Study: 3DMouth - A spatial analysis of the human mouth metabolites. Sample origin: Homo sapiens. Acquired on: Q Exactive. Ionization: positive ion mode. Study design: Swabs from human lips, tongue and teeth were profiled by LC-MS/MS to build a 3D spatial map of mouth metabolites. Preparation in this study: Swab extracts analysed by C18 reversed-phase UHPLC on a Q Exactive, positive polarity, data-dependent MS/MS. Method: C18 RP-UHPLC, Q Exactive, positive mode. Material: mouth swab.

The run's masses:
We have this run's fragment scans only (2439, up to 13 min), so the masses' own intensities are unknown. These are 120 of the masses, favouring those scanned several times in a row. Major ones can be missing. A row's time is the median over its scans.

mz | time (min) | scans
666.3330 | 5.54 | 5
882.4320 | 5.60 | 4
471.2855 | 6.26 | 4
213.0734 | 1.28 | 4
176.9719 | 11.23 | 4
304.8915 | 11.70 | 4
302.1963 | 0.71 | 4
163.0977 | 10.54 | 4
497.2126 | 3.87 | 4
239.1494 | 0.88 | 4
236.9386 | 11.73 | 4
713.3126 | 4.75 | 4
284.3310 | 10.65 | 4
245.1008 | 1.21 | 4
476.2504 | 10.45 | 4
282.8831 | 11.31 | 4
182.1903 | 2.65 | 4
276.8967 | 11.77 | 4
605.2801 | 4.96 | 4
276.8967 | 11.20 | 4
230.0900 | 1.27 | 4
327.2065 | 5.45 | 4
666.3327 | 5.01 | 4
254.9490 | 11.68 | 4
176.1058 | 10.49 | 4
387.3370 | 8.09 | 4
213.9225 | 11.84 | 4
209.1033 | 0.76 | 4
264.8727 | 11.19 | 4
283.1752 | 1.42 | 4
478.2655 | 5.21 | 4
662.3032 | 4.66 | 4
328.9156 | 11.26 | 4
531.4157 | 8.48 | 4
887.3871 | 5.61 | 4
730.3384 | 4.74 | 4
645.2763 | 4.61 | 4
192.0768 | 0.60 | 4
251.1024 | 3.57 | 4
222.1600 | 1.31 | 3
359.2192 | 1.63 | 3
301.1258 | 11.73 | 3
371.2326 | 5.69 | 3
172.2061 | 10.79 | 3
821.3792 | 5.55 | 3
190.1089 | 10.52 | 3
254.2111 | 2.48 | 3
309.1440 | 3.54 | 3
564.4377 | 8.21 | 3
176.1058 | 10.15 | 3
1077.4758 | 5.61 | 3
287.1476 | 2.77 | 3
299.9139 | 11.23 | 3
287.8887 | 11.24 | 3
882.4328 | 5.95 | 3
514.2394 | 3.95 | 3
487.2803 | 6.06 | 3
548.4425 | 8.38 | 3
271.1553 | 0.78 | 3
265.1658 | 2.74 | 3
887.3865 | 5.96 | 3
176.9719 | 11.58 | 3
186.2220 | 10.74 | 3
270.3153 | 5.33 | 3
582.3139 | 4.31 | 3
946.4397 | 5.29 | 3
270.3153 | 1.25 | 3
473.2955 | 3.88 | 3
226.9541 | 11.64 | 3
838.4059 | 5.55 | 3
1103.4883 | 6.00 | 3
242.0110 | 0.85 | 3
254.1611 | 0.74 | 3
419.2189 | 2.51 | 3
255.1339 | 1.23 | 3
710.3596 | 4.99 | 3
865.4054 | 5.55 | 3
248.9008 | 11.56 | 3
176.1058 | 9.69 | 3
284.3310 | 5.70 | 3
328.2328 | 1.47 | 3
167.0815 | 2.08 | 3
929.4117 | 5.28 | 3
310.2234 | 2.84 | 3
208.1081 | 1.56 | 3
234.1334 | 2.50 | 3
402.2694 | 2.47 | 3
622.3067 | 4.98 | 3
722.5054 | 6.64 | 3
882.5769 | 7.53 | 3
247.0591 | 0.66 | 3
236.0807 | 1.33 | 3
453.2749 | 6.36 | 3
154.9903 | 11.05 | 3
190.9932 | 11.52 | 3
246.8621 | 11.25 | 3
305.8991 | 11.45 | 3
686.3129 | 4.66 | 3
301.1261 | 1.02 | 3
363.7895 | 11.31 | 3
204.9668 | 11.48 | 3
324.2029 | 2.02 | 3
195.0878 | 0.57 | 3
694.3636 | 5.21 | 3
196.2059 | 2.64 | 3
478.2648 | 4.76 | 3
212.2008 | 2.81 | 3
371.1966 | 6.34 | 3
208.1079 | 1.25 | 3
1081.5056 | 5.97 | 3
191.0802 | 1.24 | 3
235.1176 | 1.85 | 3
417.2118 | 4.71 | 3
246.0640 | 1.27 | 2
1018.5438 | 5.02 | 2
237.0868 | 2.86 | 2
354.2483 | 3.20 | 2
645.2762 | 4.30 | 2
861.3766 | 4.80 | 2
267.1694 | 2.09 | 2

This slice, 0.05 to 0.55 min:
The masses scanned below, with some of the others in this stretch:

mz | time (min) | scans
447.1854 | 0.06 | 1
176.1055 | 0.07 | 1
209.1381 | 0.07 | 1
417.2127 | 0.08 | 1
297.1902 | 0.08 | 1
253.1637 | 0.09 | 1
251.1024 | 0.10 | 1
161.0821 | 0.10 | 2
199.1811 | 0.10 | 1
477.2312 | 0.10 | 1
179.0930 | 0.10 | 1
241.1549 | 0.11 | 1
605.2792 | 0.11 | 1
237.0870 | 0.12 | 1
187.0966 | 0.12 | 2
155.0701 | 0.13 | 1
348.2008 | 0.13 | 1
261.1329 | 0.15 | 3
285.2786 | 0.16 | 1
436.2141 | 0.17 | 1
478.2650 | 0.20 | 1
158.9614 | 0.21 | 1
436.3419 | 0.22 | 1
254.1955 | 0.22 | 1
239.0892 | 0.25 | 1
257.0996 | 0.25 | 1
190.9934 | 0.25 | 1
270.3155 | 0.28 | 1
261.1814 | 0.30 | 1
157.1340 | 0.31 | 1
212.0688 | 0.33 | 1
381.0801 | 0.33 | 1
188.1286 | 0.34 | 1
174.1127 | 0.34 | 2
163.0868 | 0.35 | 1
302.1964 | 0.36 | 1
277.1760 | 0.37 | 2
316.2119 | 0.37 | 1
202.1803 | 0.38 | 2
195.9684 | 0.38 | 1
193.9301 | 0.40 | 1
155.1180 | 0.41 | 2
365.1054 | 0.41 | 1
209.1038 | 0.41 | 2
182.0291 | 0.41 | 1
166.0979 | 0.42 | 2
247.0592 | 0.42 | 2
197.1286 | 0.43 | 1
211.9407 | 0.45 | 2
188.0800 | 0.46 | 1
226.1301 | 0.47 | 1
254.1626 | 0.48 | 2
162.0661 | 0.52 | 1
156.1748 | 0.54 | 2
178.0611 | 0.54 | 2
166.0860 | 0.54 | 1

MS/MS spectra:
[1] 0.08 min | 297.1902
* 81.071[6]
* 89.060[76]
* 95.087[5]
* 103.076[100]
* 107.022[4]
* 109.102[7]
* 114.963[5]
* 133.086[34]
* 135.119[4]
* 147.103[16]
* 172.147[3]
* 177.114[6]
[M+H]+ of C13H28O7; a weak lead is hexaethylene glycol monomethyl ether, COCCOCCOCCOCCOCCOCCO or something close to it. Confidence 0.52. Class: Organooxygen compounds.
Peak formulas, by exact mass:
m/z 89.060 C4H9O2+
m/z 103.076 C5H11O2+
m/z 109.102 C8H13+
m/z 177.114 C8H17O4+
Ranked candidates for C13H28O7 [M+H]+:
hexaethylene glycol monomethyl ether, COCCOCCOCCOCCOCCOCCO: 44%
none of these: 56%

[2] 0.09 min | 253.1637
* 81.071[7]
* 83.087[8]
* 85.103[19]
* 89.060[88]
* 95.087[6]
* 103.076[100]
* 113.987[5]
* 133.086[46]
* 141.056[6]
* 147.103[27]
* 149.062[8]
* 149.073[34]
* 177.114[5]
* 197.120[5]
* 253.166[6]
[M+H]+ of C11H24O6, probably 2,5,8,11,14-Pentaoxahexadecan-16-ol, COCCOCCOCCOCCOCCO. Confidence 0.86. Class: Organooxygen compounds.
Peak formulas, by exact mass:
m/z 81.071 C6H9+
m/z 83.087 C6H11+
m/z 89.060 C4H9O2+
m/z 95.087 C7H11+
m/z 103.076 C5H11O2+ (piece *CCOCCOC)
m/z 253.166 precursor
Ranked candidates for C11H24O6 [M+H]+:
2,5,8,11,14-Pentaoxahexadecan-16-ol, COCCOCCOCCOCCOCCO: 86%
none of these: 14%

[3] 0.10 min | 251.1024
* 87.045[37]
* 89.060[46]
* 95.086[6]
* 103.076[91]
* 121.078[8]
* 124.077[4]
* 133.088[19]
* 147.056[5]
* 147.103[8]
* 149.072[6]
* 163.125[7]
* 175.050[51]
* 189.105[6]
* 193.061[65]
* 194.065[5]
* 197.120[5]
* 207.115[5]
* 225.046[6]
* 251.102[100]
Ion formula probably C12H15N2O4+. This spectrum alone may not be enough to confirm it. Confidence 0.63.
Peak formulas, by exact mass:
m/z 87.045 C4H7O2+
m/z 89.060 C4H9O2+
m/z 95.086 C7H11+
m/z 103.076 C5H11O2+
m/z 147.056 C8H7N2O+
m/z 149.072 C8H9N2O+
m/z 175.050 C9H7N2O2+ loss of C3H8O2
m/z 193.061 C9H9N2O3+ loss of C3H6O
m/z 251.102 precursor

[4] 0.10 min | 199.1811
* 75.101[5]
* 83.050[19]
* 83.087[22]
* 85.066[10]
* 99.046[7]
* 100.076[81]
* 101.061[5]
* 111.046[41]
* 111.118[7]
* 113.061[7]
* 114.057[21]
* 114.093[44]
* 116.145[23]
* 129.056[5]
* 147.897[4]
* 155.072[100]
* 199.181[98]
Ion formula probably C11H23N2O+. A better scan would help confirm this. Much of the strong signal is not assigned to this ion.

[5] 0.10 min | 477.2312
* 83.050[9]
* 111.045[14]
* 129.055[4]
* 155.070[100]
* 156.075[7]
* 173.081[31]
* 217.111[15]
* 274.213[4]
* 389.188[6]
Likely formula C22H36O11 ([M+H]+, ion C22H37O11+). Confidence 0.77.
Peak formulas, by exact mass:
m/z 83.050 C5H7O+
m/z 111.045 C6H7O2+
m/z 129.055 C6H9O3+
Ranked candidates for C22H36O11 [M+H]+:
O=C1CCCCC(=O)OCCOCCOC(=O)CCCCC(=O)OCCOCCOCCO1 (in silico): 20%
none of these: 80%

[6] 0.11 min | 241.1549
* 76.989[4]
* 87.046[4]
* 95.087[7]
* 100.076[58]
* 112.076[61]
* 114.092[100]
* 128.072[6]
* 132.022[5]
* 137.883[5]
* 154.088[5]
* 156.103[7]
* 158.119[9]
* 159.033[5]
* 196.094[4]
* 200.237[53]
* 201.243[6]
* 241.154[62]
Likely formula C12H20N2O3 ([M+H]+, ion C12H21N2O3+). Confidence 0.86.
Peak formulas, by exact mass:
m/z 100.076 C5H10NO+
m/z 112.076 C6H10NO+
m/z 114.092 C6H12NO+
m/z 128.072 C6H10NO2+
m/z 156.103 C8H14NO2+ loss of C4H7NO
m/z 241.154 precursor

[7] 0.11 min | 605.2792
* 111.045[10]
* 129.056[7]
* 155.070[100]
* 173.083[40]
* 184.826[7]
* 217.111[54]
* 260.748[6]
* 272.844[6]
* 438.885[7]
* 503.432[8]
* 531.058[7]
Low-mass fragments fit 129.056 C6H9O3+, 111.045 C6H7O2+. No confident formula. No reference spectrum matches.

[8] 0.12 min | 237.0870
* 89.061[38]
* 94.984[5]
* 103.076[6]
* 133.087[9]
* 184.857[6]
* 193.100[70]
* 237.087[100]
Low-mass fragments fit 103.076 C5H11O2+. No confident formula. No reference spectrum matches.

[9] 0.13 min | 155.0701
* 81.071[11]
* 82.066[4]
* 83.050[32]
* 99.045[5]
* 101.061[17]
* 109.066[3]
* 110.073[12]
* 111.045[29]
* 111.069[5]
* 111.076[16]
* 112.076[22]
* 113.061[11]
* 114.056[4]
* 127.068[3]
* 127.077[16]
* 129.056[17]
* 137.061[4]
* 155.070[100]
Composition C8H11O3+; not identified further. A better scan would help confirm this.

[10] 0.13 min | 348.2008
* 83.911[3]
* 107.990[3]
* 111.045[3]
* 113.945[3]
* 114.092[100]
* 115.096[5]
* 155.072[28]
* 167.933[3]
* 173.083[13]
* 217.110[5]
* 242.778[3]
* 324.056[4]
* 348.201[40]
Ranked ion formulas (unconfirmed): C16H30NO7+, score 0.19. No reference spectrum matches.

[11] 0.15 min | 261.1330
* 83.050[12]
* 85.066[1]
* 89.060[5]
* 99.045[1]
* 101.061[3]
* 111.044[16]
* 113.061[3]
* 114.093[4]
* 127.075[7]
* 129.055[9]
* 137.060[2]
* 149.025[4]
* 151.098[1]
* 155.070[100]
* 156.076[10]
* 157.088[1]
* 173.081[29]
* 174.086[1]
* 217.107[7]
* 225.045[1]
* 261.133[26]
Likely magnesium adduct ion: MgC12H19N3O2+. Confidence 0.65.

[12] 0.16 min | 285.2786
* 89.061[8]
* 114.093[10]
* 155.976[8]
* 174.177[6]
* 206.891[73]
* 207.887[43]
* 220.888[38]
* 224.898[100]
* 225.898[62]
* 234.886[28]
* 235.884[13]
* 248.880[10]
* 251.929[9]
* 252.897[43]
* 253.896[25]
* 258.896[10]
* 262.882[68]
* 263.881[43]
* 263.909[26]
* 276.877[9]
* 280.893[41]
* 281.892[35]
Ion formula probably C18H37O2+. A better scan would help confirm this. Much of the strong signal is not assigned to this ion.

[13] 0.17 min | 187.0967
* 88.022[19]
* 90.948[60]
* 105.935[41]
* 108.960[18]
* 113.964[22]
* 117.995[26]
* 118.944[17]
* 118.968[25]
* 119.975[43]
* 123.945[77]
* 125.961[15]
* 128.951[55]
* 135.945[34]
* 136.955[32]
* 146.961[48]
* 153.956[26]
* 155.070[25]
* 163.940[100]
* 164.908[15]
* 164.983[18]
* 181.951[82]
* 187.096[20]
Reads as inorganic or metal-containing ion. A better scan would help confirm this. Confidence 0.78.

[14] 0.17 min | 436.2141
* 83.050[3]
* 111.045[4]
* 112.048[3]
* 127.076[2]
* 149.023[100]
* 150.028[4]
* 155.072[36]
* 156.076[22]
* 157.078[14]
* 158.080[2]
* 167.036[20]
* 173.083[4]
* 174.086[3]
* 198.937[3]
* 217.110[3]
Likely magnesium adduct ion: MgC16H34N3O9+. A better scan would help confirm this. Confidence 0.72.

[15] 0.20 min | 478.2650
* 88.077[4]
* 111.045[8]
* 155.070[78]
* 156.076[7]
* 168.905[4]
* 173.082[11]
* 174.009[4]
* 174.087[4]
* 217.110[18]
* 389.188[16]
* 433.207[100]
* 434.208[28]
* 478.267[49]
Losses from the precursor: C2H7N to 433.207. Low-mass fragments fit 111.045 C6H7O2+. No confident formula. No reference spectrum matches.

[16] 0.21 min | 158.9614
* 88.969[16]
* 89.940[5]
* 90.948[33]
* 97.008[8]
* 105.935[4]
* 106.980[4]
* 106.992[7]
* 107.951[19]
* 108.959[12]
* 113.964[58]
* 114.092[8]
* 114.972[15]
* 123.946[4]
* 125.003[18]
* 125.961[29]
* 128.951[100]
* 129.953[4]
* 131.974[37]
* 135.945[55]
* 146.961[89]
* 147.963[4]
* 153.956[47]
Reads as salt cluster ion. Confidence 0.80.

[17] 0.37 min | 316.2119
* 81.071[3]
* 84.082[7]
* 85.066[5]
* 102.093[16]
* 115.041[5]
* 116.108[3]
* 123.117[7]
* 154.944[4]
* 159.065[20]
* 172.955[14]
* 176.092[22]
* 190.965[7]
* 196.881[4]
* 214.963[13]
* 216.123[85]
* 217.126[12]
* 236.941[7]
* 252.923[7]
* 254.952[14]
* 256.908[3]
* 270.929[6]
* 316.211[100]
Likely formula C16H29NO5 ([M+H]+, ion C16H30NO5+). A better scan would help confirm this. Confidence 0.78.
Peak formulas, by exact mass:
m/z 123.117 C9H15+
m/z 159.065 C7H11O4+
m/z 176.092 C7H14NO4+
m/z 216.123 C10H18NO4+
m/z 316.211 precursor
Ranked candidates for C16H29NO5 [M+H]+:
COC(=O)CCC(=O)OCCN1C(C)(C)CC(O)CC1(C)C: 31%
C=C(CC(=O)OC)OOCCN1C(C)(C)CC(O)CC1(C)C: 22%
none of these: 47%

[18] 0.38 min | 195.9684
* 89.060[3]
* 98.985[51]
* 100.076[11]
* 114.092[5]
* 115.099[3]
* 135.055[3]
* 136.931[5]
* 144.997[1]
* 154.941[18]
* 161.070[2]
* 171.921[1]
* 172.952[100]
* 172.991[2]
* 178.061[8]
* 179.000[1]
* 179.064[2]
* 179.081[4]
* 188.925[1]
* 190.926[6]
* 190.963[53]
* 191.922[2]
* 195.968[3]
Reads as inorganic or metal-containing ion. Confidence 0.80.

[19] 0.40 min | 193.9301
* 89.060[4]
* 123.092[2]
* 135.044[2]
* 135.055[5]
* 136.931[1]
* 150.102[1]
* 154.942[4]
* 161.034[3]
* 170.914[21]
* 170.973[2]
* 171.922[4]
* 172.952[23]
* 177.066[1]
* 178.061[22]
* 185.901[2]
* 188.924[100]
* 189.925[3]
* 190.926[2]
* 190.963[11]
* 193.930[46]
Likely iron adduct ion: FeC3H5NO3Cl+. Confidence 0.96.

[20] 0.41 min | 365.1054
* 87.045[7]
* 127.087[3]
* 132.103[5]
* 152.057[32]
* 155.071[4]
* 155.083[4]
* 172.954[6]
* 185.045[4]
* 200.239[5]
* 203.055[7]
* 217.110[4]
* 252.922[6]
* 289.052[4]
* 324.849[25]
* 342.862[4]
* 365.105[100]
Composition C12H22NaO11+; not identified further. A better scan would help confirm this.

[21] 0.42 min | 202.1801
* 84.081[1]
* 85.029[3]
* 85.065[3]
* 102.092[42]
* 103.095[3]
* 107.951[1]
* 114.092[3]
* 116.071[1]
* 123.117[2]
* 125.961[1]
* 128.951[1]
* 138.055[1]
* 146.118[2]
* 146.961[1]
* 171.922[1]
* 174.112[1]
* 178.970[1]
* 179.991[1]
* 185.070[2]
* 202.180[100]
[M+H]+ of C11H23NO2, probably 4-Hydroxy-1-(2-hydroxyethyl)-2,2,6,6-tetramethylpiperidine, CC1(C)CC(O)CC(C)(C)N1CCO. Confidence 0.76. Class: Piperidines.
Peak formulas, by exact mass:
m/z 85.029 C4H5O2+
m/z 85.065 C5H9O+
m/z 102.092 C5H12NO+
m/z 114.092 C6H12NO+ loss of C5H12O
m/z 123.117 C9H15+
m/z 202.180 precursor
Ranked candidates for C11H23NO2 [M+H]+:
4-Hydroxy-1-(2-hydroxyethyl)-2,2,6,6-tetramethylpiperidine, CC1(C)CC(O)CC(C)(C)N1CCO: 76%
1-hydroxy-2,2,6-trimethyl-6-propylpiperidin-4-ol, CCCC1(C)CC(O)CC(C)(C)N1O: 3%
none of these: 21%

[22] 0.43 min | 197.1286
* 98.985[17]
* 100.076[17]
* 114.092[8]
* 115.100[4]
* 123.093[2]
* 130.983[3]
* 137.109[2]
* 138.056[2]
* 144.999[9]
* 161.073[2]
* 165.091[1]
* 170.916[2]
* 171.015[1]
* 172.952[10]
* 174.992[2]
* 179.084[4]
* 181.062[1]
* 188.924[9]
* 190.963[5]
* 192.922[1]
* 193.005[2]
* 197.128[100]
Ion formula probably C10H17N2O2+.

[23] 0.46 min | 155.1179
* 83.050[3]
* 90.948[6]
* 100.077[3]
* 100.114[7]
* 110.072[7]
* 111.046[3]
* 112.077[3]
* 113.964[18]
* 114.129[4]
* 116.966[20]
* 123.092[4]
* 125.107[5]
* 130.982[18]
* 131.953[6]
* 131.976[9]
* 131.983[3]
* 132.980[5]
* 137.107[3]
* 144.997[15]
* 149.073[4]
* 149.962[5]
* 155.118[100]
Likely formula C8H14N2O ([M+H]+, ion C8H15N2O+).

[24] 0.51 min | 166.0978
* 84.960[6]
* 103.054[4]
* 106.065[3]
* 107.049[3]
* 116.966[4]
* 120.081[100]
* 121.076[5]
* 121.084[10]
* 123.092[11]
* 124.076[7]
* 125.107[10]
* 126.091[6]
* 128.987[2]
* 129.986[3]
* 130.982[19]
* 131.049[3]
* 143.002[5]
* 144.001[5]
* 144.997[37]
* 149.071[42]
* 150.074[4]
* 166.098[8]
Likely formula C8H11N3O ([M+H]+, ion C8H12N3O+).

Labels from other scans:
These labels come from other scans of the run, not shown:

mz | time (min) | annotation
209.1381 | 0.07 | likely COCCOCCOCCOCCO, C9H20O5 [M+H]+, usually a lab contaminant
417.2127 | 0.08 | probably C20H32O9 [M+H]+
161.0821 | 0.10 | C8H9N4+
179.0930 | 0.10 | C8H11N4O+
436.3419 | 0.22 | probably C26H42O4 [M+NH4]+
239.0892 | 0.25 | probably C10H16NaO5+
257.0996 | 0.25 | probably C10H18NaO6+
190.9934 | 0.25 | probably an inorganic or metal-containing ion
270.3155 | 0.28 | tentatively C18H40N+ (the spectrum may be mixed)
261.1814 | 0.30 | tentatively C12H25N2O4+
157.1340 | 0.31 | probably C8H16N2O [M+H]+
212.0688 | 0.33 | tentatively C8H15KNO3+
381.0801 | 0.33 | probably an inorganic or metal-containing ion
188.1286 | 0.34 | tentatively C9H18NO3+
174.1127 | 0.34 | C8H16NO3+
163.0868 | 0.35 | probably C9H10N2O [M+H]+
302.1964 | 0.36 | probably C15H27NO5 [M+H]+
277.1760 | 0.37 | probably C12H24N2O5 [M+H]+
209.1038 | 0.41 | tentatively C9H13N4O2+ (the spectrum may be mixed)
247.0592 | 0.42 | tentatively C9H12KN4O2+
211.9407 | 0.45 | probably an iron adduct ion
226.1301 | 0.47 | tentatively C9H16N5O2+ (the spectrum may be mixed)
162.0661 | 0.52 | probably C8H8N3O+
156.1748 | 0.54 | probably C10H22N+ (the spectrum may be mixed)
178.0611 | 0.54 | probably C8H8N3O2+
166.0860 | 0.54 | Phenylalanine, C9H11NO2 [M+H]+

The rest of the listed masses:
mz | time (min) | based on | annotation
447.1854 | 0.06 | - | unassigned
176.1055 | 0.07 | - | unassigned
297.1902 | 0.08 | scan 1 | tentatively hexaethylene glycol monomethyl ether or an isomer, C13H28O7 [M+H]+, usually a lab contaminant
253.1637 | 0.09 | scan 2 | likely 2,5,8,11,14-Pentaoxahexadecan-16-ol, C11H24O6 [M+H]+, usually a lab contaminant
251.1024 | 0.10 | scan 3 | tentatively C12H15N2O4+
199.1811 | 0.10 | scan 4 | tentatively C11H23N2O+ (the spectrum may be mixed)
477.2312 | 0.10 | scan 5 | probably C22H36O11 [M+H]+
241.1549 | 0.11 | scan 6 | probably C12H20N2O3 [M+H]+
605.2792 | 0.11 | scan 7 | unassigned
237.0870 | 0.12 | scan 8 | unassigned
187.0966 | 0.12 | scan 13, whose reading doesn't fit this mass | unassigned
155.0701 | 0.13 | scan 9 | probably C8H11O3+
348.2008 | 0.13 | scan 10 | unassigned
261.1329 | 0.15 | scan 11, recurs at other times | probably a magnesium adduct ion (perhaps background, or a peak's tail)
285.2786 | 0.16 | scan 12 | tentatively C18H37O2+ (the spectrum may be mixed)
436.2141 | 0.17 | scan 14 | probably a magnesium adduct ion
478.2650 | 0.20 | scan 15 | unassigned
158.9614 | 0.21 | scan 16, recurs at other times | probably a salt cluster ion (perhaps background, or a peak's tail)
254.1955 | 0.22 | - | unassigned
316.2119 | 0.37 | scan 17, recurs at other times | probably C16H29NO5 [M+H]+ (perhaps background, or a peak's tail)
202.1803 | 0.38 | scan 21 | likely 4-Hydroxy-1-(2-hydroxyethyl)-2,2,6,6-tetramethylpiperidine, C11H23NO2 [M+H]+, usually a lab contaminant
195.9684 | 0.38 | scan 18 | probably an inorganic or metal-containing ion
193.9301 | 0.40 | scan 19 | probably an iron adduct ion
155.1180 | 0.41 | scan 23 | probably C8H14N2O [M+H]+
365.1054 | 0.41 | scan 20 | probably C12H22NaO11+
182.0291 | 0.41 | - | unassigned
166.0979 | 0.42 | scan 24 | probably C8H11N3O [M+H]+
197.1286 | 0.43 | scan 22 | tentatively C10H17N2O2+
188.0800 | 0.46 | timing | probably [M+Na]+ of the molecule that gives 166.0979 (C8H11N3O)
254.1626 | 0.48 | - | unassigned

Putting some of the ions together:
- At 0.42 min, 2 masses probably come from one molecule, C8H11N3O: 166.0979 [M+H]+ and 188.0800 [M+Na]+.